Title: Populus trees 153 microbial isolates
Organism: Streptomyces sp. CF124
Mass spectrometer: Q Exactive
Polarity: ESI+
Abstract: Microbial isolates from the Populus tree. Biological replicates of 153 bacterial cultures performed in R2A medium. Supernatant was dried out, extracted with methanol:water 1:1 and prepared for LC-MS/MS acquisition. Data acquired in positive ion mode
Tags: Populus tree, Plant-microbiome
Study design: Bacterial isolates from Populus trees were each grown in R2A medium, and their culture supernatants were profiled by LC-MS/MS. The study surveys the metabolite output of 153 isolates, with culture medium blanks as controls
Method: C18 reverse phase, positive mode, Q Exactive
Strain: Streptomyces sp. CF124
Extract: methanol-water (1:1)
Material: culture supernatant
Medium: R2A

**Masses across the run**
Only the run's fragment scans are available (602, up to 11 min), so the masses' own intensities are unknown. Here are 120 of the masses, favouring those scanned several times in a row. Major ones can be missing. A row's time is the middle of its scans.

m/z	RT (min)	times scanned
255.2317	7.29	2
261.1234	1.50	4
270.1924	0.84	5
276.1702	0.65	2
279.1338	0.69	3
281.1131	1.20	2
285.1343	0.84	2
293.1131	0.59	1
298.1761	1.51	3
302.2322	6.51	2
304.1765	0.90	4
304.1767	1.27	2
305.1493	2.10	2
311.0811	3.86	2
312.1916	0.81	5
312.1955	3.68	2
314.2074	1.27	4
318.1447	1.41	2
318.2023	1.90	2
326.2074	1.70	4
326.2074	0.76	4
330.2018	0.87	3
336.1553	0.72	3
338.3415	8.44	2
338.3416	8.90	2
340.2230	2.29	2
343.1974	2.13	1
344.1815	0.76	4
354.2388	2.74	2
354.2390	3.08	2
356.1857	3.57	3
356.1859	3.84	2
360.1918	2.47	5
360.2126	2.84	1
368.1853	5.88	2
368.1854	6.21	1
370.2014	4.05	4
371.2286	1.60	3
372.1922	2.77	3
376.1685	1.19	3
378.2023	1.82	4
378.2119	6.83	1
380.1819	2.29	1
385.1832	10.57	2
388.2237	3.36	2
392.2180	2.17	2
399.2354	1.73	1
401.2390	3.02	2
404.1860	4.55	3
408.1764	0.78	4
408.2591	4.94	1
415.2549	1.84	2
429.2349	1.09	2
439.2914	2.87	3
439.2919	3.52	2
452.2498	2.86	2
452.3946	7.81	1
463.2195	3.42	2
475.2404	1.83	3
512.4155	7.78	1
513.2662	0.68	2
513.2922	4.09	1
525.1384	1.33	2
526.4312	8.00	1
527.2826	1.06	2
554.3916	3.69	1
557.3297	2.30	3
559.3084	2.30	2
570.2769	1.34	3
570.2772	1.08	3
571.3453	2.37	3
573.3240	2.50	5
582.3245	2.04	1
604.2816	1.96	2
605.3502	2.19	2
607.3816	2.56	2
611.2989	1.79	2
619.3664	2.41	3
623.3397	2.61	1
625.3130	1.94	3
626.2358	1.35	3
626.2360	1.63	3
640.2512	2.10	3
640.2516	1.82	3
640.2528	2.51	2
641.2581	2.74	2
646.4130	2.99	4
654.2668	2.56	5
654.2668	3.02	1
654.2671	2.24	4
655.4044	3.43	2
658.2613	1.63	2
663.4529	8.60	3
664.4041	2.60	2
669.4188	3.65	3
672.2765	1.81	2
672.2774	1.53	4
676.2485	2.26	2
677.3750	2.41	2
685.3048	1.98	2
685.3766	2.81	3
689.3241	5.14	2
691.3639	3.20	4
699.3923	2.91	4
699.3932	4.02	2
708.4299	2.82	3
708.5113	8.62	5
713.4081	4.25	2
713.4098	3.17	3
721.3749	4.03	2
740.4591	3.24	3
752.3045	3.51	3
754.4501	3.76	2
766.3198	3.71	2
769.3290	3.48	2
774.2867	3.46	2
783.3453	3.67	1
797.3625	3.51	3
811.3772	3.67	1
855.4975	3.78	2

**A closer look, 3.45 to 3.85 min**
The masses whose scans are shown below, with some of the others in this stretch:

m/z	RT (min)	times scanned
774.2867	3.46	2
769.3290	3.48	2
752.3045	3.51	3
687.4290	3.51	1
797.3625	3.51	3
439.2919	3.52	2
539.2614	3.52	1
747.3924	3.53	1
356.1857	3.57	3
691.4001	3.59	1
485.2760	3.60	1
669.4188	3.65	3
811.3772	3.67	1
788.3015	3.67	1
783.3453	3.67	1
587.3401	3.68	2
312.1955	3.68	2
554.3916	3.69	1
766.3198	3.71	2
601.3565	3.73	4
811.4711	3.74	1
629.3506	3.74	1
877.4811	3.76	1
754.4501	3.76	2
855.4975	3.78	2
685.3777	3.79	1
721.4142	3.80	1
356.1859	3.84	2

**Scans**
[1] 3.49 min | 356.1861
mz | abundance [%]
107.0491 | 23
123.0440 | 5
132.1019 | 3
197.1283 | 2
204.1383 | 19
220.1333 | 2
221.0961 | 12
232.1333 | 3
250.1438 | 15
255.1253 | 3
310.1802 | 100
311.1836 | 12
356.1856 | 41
Composition C21H26NO4+; not identified further. Confidence 1.00. Class: Carboxylic acids and derivatives.
Peak formulas, by exact mass:
- m/z 107.0491 C7H7O+
- m/z 123.0440 C7H7O2+
- m/z 204.1383 C13H18NO+ loss of C8H8O3
- m/z 221.0961 C16H13O+ loss of C5H13NO3
- m/z 250.1438 C14H20NO3+ loss of C7H6O
- m/z 310.1802 C20H24NO2+ loss of CH2O2
- m/z 356.1856 C21H26NO4+ precursor

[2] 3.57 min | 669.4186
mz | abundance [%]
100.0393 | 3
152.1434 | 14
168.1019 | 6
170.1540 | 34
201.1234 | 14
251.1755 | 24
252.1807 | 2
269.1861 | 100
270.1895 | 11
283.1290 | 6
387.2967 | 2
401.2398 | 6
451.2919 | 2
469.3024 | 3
Ion C32H57N6O9+; neutral C32H56N6O9, RDBE 8; structure open.
Peak formulas, by exact mass:
- m/z 152.1434 C10H18N+
- m/z 168.1019 C9H14NO2+
- m/z 170.1540 C10H20NO+
- m/z 201.1234 C9H17N2O3+
- m/z 251.1755 C14H23N2O2+
- m/z 269.1861 C14H25N2O3+
- m/z 283.1290 C13H19N2O5+
- m/z 401.2398 C18H33N4O6+

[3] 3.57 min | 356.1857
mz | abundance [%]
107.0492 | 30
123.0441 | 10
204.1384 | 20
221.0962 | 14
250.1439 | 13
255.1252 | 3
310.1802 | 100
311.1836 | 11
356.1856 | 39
Composition C21H26NO4+; not identified further. Confidence 1.00. Class: Carboxylic acids and derivatives.
Peak formulas, by exact mass:
- m/z 107.0492 C7H7O+
- m/z 123.0441 C7H7O2+
- m/z 204.1384 C13H18NO+ loss of C8H8O3
- m/z 221.0962 C16H13O+ loss of C5H13NO3
- m/z 250.1439 C14H20NO3+ loss of C7H6O
- m/z 310.1802 C20H24NO2+ loss of CH2O2
- m/z 356.1856 C21H26NO4+ precursor

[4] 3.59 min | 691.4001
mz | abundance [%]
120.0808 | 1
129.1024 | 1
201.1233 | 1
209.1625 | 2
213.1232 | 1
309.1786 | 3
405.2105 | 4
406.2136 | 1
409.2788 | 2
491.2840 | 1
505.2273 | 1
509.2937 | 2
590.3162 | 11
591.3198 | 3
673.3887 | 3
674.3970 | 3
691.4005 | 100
Losses from the precursor: H2O to 673.3887. Small ions: 129.1024 C6H13N2O+, 120.0808 C8H10N+. No confident formula. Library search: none.

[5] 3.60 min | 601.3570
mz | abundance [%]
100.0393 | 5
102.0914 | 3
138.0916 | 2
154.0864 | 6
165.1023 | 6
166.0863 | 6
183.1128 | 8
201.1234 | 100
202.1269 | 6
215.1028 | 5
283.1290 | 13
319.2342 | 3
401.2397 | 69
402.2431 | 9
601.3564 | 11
C27H48N6O9, seen as [M+H]+. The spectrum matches deferrioxamine E, C1CCCN(O)C(=O)CCC(=O)NCCCCCN(O)C(=O)CCC(=O)NCCCCCN(O)C(=O)CCC(=O)NC1 (MSI level 2).
Peak formulas, by exact mass:
- m/z 100.0393 C4H6NO2+
- m/z 102.0914 C5H12NO+
- m/z 138.0916 C8H12NO+
- m/z 154.0864 C8H12NO2+
- m/z 165.1023 C9H13N2O+
- m/z 166.0863 C9H12NO2+
- m/z 183.1128 C9H15N2O2+
- m/z 201.1234 C9H17N2O3+
- m/z 283.1290 C13H19N2O5+
- m/z 319.2342 C14H31N4O4+
- m/z 401.2397 C18H33N4O6+
- m/z 601.3564 C27H49N6O9+ precursor

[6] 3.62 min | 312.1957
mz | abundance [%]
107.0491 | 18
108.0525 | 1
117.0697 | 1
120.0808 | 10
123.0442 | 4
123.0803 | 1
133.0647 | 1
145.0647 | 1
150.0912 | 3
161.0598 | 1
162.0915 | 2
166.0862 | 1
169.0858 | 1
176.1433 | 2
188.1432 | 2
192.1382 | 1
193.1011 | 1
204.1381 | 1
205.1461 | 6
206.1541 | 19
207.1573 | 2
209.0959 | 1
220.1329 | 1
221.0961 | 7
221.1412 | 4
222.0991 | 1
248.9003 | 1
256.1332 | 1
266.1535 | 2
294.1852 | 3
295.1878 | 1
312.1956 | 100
Ion C20H26NO2+, likely [M+H]+ of C20H25NO2; structure open. Confidence 0.85.
Peak formulas, by exact mass:
- m/z 107.0491 C7H7O+
- m/z 117.0697 C9H9+ loss of C11H17NO2
- m/z 120.0808 C8H10N+ loss of C12H16O2
- m/z 123.0442 C7H7O2+ loss of C13H19N
- m/z 150.0912 C9H12NO+ loss of C11H14O
- m/z 162.0915 C10H12NO+ loss of C10H14O
- m/z 166.0862 C9H12NO2+ loss of C11H14
- m/z 176.1433 C12H18N+ loss of C8H8O2
- m/z 188.1432 C13H18N+ loss of C7H8O2
- m/z 204.1381 C13H18NO+ loss of C7H8O
- m/z 205.1461 C13H19NO+•
- m/z 206.1541 C13H20NO+ loss of C7H6O
- m/z 209.0959 C15H13O+ loss of C5H13NO
- m/z 220.1329 C13H18NO2+ loss of C7H8
- m/z 256.1332 C16H18NO2+ loss of C4H8
- m/z 266.1535 C18H20NO+ loss of C2H6O
- m/z 294.1852 C20H24NO+ loss of H2O
- m/z 312.1956 C20H26NO2+ precursor

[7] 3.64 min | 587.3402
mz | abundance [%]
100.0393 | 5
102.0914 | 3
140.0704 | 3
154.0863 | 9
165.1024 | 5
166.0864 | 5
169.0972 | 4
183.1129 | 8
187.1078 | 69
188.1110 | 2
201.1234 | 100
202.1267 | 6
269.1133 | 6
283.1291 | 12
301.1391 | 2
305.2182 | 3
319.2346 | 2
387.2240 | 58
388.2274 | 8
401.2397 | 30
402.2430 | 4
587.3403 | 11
C26H46N6O9, seen as [M+H]+. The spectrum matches desmethylenylnocardamine, O=C1CCC(=O)N(O)CCCCCNC(=O)CCC(=O)N(O)CCCCNC(=O)CCC(=O)N(O)CCCCCN1 (MSI level 2).
Peak formulas, by exact mass:
- m/z 100.0393 C4H6NO2+
- m/z 102.0914 C5H12NO+
- m/z 140.0704 C7H10NO2+
- m/z 154.0863 C8H12NO2+
- m/z 165.1024 C9H13N2O+
- m/z 166.0864 C9H12NO2+
- m/z 169.0972 C8H13N2O2+
- m/z 183.1129 C9H15N2O2+
- m/z 187.1078 C8H15N2O3+
- m/z 201.1234 C9H17N2O3+
- m/z 269.1133 C12H17N2O5+
- m/z 301.1391 C13H21N2O6+
- m/z 305.2182 C13H29N4O4+
- m/z 387.2240 C17H31N4O6+
- m/z 401.2397 C18H33N4O6+ loss of C8H14N2O3
- m/z 587.3403 C26H47N6O9+ precursor

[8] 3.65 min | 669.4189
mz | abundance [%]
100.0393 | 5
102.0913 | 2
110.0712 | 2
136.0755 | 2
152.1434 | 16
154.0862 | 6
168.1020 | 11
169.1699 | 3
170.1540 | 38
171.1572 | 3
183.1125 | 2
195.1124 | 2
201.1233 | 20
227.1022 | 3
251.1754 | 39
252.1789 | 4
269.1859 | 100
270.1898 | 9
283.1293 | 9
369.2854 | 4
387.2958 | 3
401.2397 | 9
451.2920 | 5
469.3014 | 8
Small ions: 170.1540 C10H20NO+, 154.0862 C8H12NO2+, 152.1434 C10H18N+. No confident formula. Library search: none. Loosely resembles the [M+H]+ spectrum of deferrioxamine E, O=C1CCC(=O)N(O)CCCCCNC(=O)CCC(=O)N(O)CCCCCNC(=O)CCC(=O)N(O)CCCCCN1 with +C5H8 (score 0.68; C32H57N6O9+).

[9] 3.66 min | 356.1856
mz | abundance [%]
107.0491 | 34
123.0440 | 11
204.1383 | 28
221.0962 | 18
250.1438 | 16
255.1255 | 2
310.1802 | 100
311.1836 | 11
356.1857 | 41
Composition C21H26NO4+; not identified further. Confidence 1.00.
Peak formulas, by exact mass:
- m/z 107.0491 C7H7O+
- m/z 123.0440 C7H7O2+
- m/z 204.1383 C13H18NO+ loss of C8H8O3
- m/z 221.0962 C16H13O+ loss of C5H13NO3
- m/z 250.1438 C14H20NO3+ loss of C7H6O
- m/z 310.1802 C20H24NO2+ loss of CH2O2
- m/z 356.1857 C21H26NO4+ precursor

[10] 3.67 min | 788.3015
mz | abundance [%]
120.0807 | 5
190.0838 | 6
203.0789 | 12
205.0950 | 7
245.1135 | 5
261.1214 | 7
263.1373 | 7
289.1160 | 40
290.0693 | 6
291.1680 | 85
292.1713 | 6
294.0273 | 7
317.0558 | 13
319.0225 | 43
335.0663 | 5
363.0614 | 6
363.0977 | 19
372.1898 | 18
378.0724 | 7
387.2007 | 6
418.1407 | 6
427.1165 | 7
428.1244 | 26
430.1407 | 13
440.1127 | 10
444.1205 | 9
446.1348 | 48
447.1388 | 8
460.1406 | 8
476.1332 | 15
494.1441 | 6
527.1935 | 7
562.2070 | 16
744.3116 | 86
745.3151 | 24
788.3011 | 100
Losses from the precursor: CO2 to 744.3116. Small ions: 120.0807 C8H10N+. No confident formula. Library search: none.

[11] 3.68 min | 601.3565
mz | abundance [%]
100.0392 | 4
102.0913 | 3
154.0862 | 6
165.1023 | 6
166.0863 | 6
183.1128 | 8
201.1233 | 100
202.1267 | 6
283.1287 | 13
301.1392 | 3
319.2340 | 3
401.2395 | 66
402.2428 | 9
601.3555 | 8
[M+H]+ of deferrioxamine E (C27H48N6O9); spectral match. O=C1CCC(=O)N(O)CCCCCNC(=O)CCC(=O)N(O)CCCCCNC(=O)CCC(=O)N(O)CCCCCN1. Compound class: Phenylpropanoids and polyketides > Macrolactams.
Peak formulas, by exact mass:
- m/z 100.0392 C4H6NO2+
- m/z 102.0913 C5H12NO+
- m/z 154.0862 C8H12NO2+
- m/z 165.1023 C9H13N2O+
- m/z 166.0863 C9H12NO2+
- m/z 183.1128 C9H15N2O2+
- m/z 201.1233 C9H17N2O3+
- m/z 283.1287 C13H19N2O5+
- m/z 301.1392 C13H21N2O6+
- m/z 319.2340 C14H31N4O4+
- m/z 401.2395 C18H33N4O6+
- m/z 601.3555 C27H49N6O9+ precursor

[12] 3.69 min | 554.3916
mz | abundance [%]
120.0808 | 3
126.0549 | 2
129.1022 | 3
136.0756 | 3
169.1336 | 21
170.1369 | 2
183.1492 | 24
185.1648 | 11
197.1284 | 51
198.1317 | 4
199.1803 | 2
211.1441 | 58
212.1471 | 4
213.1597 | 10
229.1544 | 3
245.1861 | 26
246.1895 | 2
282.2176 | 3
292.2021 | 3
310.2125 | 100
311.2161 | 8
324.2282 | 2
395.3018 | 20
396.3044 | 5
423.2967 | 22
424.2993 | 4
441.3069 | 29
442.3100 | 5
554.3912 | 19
Ion C28H52N5O6+, likely [M+H]+ of C28H51N5O6; structure open. Confidence 0.99. Class: Polypeptides.
Peak formulas, by exact mass:
- m/z 169.1336 C9H17N2O+
- m/z 183.1492 C10H19N2O+
- m/z 185.1648 C10H21N2O+
- m/z 197.1284 C10H17N2O2+
- m/z 211.1441 C11H19N2O2+
- m/z 213.1597 C11H21N2O2+
- m/z 245.1861 C12H25N2O3+
- m/z 310.2125 C16H28N3O3+
- m/z 395.3018 C21H39N4O3+ loss of C7H13NO3
- m/z 423.2967 C22H39N4O4+ loss of C6H13NO2
- m/z 441.3069 C22H41N4O5+ loss of C6H11NO
- m/z 554.3912 C28H52N5O6+ precursor

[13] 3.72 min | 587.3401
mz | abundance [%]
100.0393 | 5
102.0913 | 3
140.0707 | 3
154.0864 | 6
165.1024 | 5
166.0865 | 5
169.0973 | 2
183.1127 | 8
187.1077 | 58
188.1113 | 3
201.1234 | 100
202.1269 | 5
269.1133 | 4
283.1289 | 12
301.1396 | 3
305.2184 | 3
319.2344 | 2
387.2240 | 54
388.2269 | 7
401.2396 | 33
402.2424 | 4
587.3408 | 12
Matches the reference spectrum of desmethylenylnocardamine. Formula C26H46N6O9, ion [M+H]+, structure O=C1CCC(=O)N(O)CCCCCNC(=O)CCC(=O)N(O)CCCCNC(=O)CCC(=O)N(O)CCCCCN1. Belongs to Phenylpropanoids and polyketides / Macrolactams.
Peak formulas, by exact mass:
- m/z 100.0393 C4H6NO2+
- m/z 102.0913 C5H12NO+
- m/z 140.0707 C7H10NO2+
- m/z 154.0864 C8H12NO2+
- m/z 165.1024 C9H13N2O+
- m/z 166.0865 C9H12NO2+
- m/z 169.0973 C8H13N2O2+
- m/z 183.1127 C9H15N2O2+
- m/z 187.1077 C8H15N2O3+
- m/z 201.1234 C9H17N2O3+
- m/z 269.1133 C12H17N2O5+
- m/z 283.1289 C13H19N2O5+
- m/z 305.2184 C13H29N4O4+
- m/z 387.2240 C17H31N4O6+
- m/z 401.2396 C18H33N4O6+ loss of C8H14N2O3
- m/z 587.3408 C26H47N6O9+ precursor

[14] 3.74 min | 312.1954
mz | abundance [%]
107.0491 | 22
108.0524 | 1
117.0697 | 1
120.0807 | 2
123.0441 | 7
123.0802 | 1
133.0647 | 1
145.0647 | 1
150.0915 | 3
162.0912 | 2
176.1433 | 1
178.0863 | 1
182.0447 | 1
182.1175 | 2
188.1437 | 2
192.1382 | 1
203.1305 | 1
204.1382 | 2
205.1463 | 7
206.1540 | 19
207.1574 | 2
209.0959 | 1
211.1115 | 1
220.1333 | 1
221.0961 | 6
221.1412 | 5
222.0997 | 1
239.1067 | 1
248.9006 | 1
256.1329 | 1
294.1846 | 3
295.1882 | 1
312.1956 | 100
Ion C20H26NO2+, likely [M+H]+ of C20H25NO2; structure open. Confidence 0.85.
Peak formulas, by exact mass:
- m/z 107.0491 C7H7O+
- m/z 117.0697 C9H9+ loss of C11H17NO2
- m/z 120.0807 C8H10N+ loss of C12H16O2
- m/z 123.0441 C7H7O2+ loss of C13H19N
- m/z 150.0915 C9H12NO+ loss of C11H14O
- m/z 162.0912 C10H12NO+ loss of C10H14O
- m/z 178.0863 C10H12NO2+ loss of C10H14
- m/z 182.1175 C10H16NO2+ loss of C10H10
- m/z 188.1437 C13H18N+ loss of C7H8O2
- m/z 192.1382 C12H18NO+ loss of C8H8O
- m/z 204.1382 C13H18NO+ loss of C7H8O
- m/z 205.1463 C13H19NO+•
- m/z 206.1540 C13H20NO+ loss of C7H6O
- m/z 256.1329 C16H18NO2+ loss of C4H8
- m/z 294.1846 C20H24NO+ loss of H2O
- m/z 312.1956 C20H26NO2+ precursor

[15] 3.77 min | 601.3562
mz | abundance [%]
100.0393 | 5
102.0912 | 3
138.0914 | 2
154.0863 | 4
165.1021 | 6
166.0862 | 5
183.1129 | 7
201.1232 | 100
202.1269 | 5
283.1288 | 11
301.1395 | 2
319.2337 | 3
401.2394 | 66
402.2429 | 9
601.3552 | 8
Neutral formula C27H48N6O9 ([M+H]+); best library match deferrioxamine E, SMILES O=C1CCC(=O)N(O)CCCCCNC(=O)CCC(=O)N(O)CCCCCNC(=O)CCC(=O)N(O)CCCCCN1.
Peak formulas, by exact mass:
- m/z 100.0393 C4H6NO2+
- m/z 102.0912 C5H12NO+
- m/z 138.0914 C8H12NO+
- m/z 154.0863 C8H12NO2+
- m/z 165.1021 C9H13N2O+
- m/z 166.0862 C9H12NO2+
- m/z 183.1129 C9H15N2O2+
- m/z 201.1232 C9H17N2O3+
- m/z 283.1288 C13H19N2O5+
- m/z 301.1395 C13H21N2O6+
- m/z 319.2337 C14H31N4O4+
- m/z 401.2394 C18H33N4O6+
- m/z 601.3552 C27H49N6O9+ precursor

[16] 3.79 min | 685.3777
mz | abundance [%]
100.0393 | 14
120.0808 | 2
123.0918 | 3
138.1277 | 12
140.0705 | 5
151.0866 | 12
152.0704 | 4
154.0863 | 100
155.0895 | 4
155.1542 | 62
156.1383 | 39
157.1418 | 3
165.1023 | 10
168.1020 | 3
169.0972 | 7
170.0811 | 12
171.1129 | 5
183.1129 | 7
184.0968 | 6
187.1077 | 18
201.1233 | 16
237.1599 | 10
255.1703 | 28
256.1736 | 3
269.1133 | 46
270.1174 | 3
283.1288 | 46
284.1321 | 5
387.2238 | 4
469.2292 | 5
Small ions: 170.0811 C8H12NO3+, 169.0972 C8H13N2O2+, 165.1023 C9H13N2O+, 156.1383 C9H18NO+, 155.1542 C9H19N2+, 154.0863 C8H12NO2+, 151.0866 C8H11N2O+, 140.0705 C7H10NO2+, 138.1277 C9H16N+, 100.0393 C4H6NO2+. Ranked ion formulas (unconfirmed): C31H53N6O11+ 0.09. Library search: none.

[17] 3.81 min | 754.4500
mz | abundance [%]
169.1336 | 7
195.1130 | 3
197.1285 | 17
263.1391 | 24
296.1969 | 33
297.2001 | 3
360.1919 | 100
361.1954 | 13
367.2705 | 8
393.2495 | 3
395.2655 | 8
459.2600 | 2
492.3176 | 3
Composition C39H60N7O8+; not identified further. Confidence 0.92. Class: Polypeptides.
Peak formulas, by exact mass:
- m/z 169.1336 C9H17N2O+
- m/z 197.1285 C10H17N2O2+
- m/z 263.1391 C14H19N2O3+
- m/z 296.1969 C15H26N3O3+
- m/z 367.2705 C19H35N4O3+
- m/z 395.2655 C20H35N4O4+

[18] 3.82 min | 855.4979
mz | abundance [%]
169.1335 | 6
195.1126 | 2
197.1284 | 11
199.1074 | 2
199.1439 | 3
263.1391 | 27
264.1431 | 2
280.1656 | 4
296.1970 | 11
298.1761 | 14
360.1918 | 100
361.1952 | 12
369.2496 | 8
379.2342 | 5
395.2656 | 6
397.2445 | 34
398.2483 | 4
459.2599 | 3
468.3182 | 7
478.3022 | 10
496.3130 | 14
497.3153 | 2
Tentatively CC(C)C(NC(=O)C(NC(=O)C1CCCN1C(=O)C(N)C(C)O)C(C)C)C(=O)NC(C(=O)N1CCCC1C(=O)N1CCCC1C(=O)NC(Cc1ccccc1)C(=O)O)C(C)C or a related isomer (C43H66N8O10, [M+H]+). Confidence 0.63. Class: Polypeptides.
Peak formulas, by exact mass:
- m/z 169.1335 C9H17N2O+
- m/z 197.1284 C10H17N2O2+
- m/z 263.1391 C14H19N2O3+
- m/z 280.1656 C14H22N3O3+
- m/z 296.1970 C15H26N3O3+
- m/z 298.1761 C14H24N3O4+

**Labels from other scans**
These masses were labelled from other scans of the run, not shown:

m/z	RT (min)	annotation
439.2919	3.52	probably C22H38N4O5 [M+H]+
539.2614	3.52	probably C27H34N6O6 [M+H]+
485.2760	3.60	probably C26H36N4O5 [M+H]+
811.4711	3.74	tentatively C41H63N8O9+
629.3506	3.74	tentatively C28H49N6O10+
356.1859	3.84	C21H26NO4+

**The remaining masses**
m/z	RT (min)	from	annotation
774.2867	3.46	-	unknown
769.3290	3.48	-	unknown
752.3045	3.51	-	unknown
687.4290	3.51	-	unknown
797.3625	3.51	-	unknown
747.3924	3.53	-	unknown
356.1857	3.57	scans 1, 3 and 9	C21H26NO4+
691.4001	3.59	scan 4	unknown
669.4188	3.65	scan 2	C32H57N6O9+
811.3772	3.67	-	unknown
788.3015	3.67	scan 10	unknown
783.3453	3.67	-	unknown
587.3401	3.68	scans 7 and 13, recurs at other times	putatively desmethylenylnocardamine, C26H46N6O9 [M+H]+ (perhaps background, or a peak's tail)
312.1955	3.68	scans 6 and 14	probably C20H25NO2 [M+H]+
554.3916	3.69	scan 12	probably C28H51N5O6 [M+H]+
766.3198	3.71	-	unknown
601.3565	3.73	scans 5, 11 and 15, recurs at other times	putatively deferrioxamine E, C27H48N6O9 [M+H]+ (perhaps background, or a peak's tail)
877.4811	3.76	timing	probably [M+Na]+ of the molecule that gives 855.4975 (C43H66N8O10)
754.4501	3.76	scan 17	C39H60N7O8+
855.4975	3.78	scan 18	tentatively CC(C)C(NC(=O)C(NC(=O)C1CCCN1C(=O)C(N)C(C)O)C(C)C)C(=O)NC(C(=O)N1CCCC1C(=O)N1CCCC1C(=O)NC(Cc1ccccc1)C(=O)O)C(C)C or an isomer, C43H66N8O10 [M+H]+
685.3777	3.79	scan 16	unknown
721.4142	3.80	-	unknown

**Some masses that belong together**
- At 3.78 min, 2 masses probably come from one molecule, tentatively CC(C)C(NC(=O)C(NC(=O)C1CCCN1C(=O)C(N)C(C)O)C(C)C)C(=O)NC(C(=O)N1CCCC1C(=O)N1CCCC1C(=O)NC(Cc1ccccc1)C(=O)O)C(C)C or an isomer (C43H66N8O10): 855.4975 [M+H]+ and 877.4811 [M+Na]+.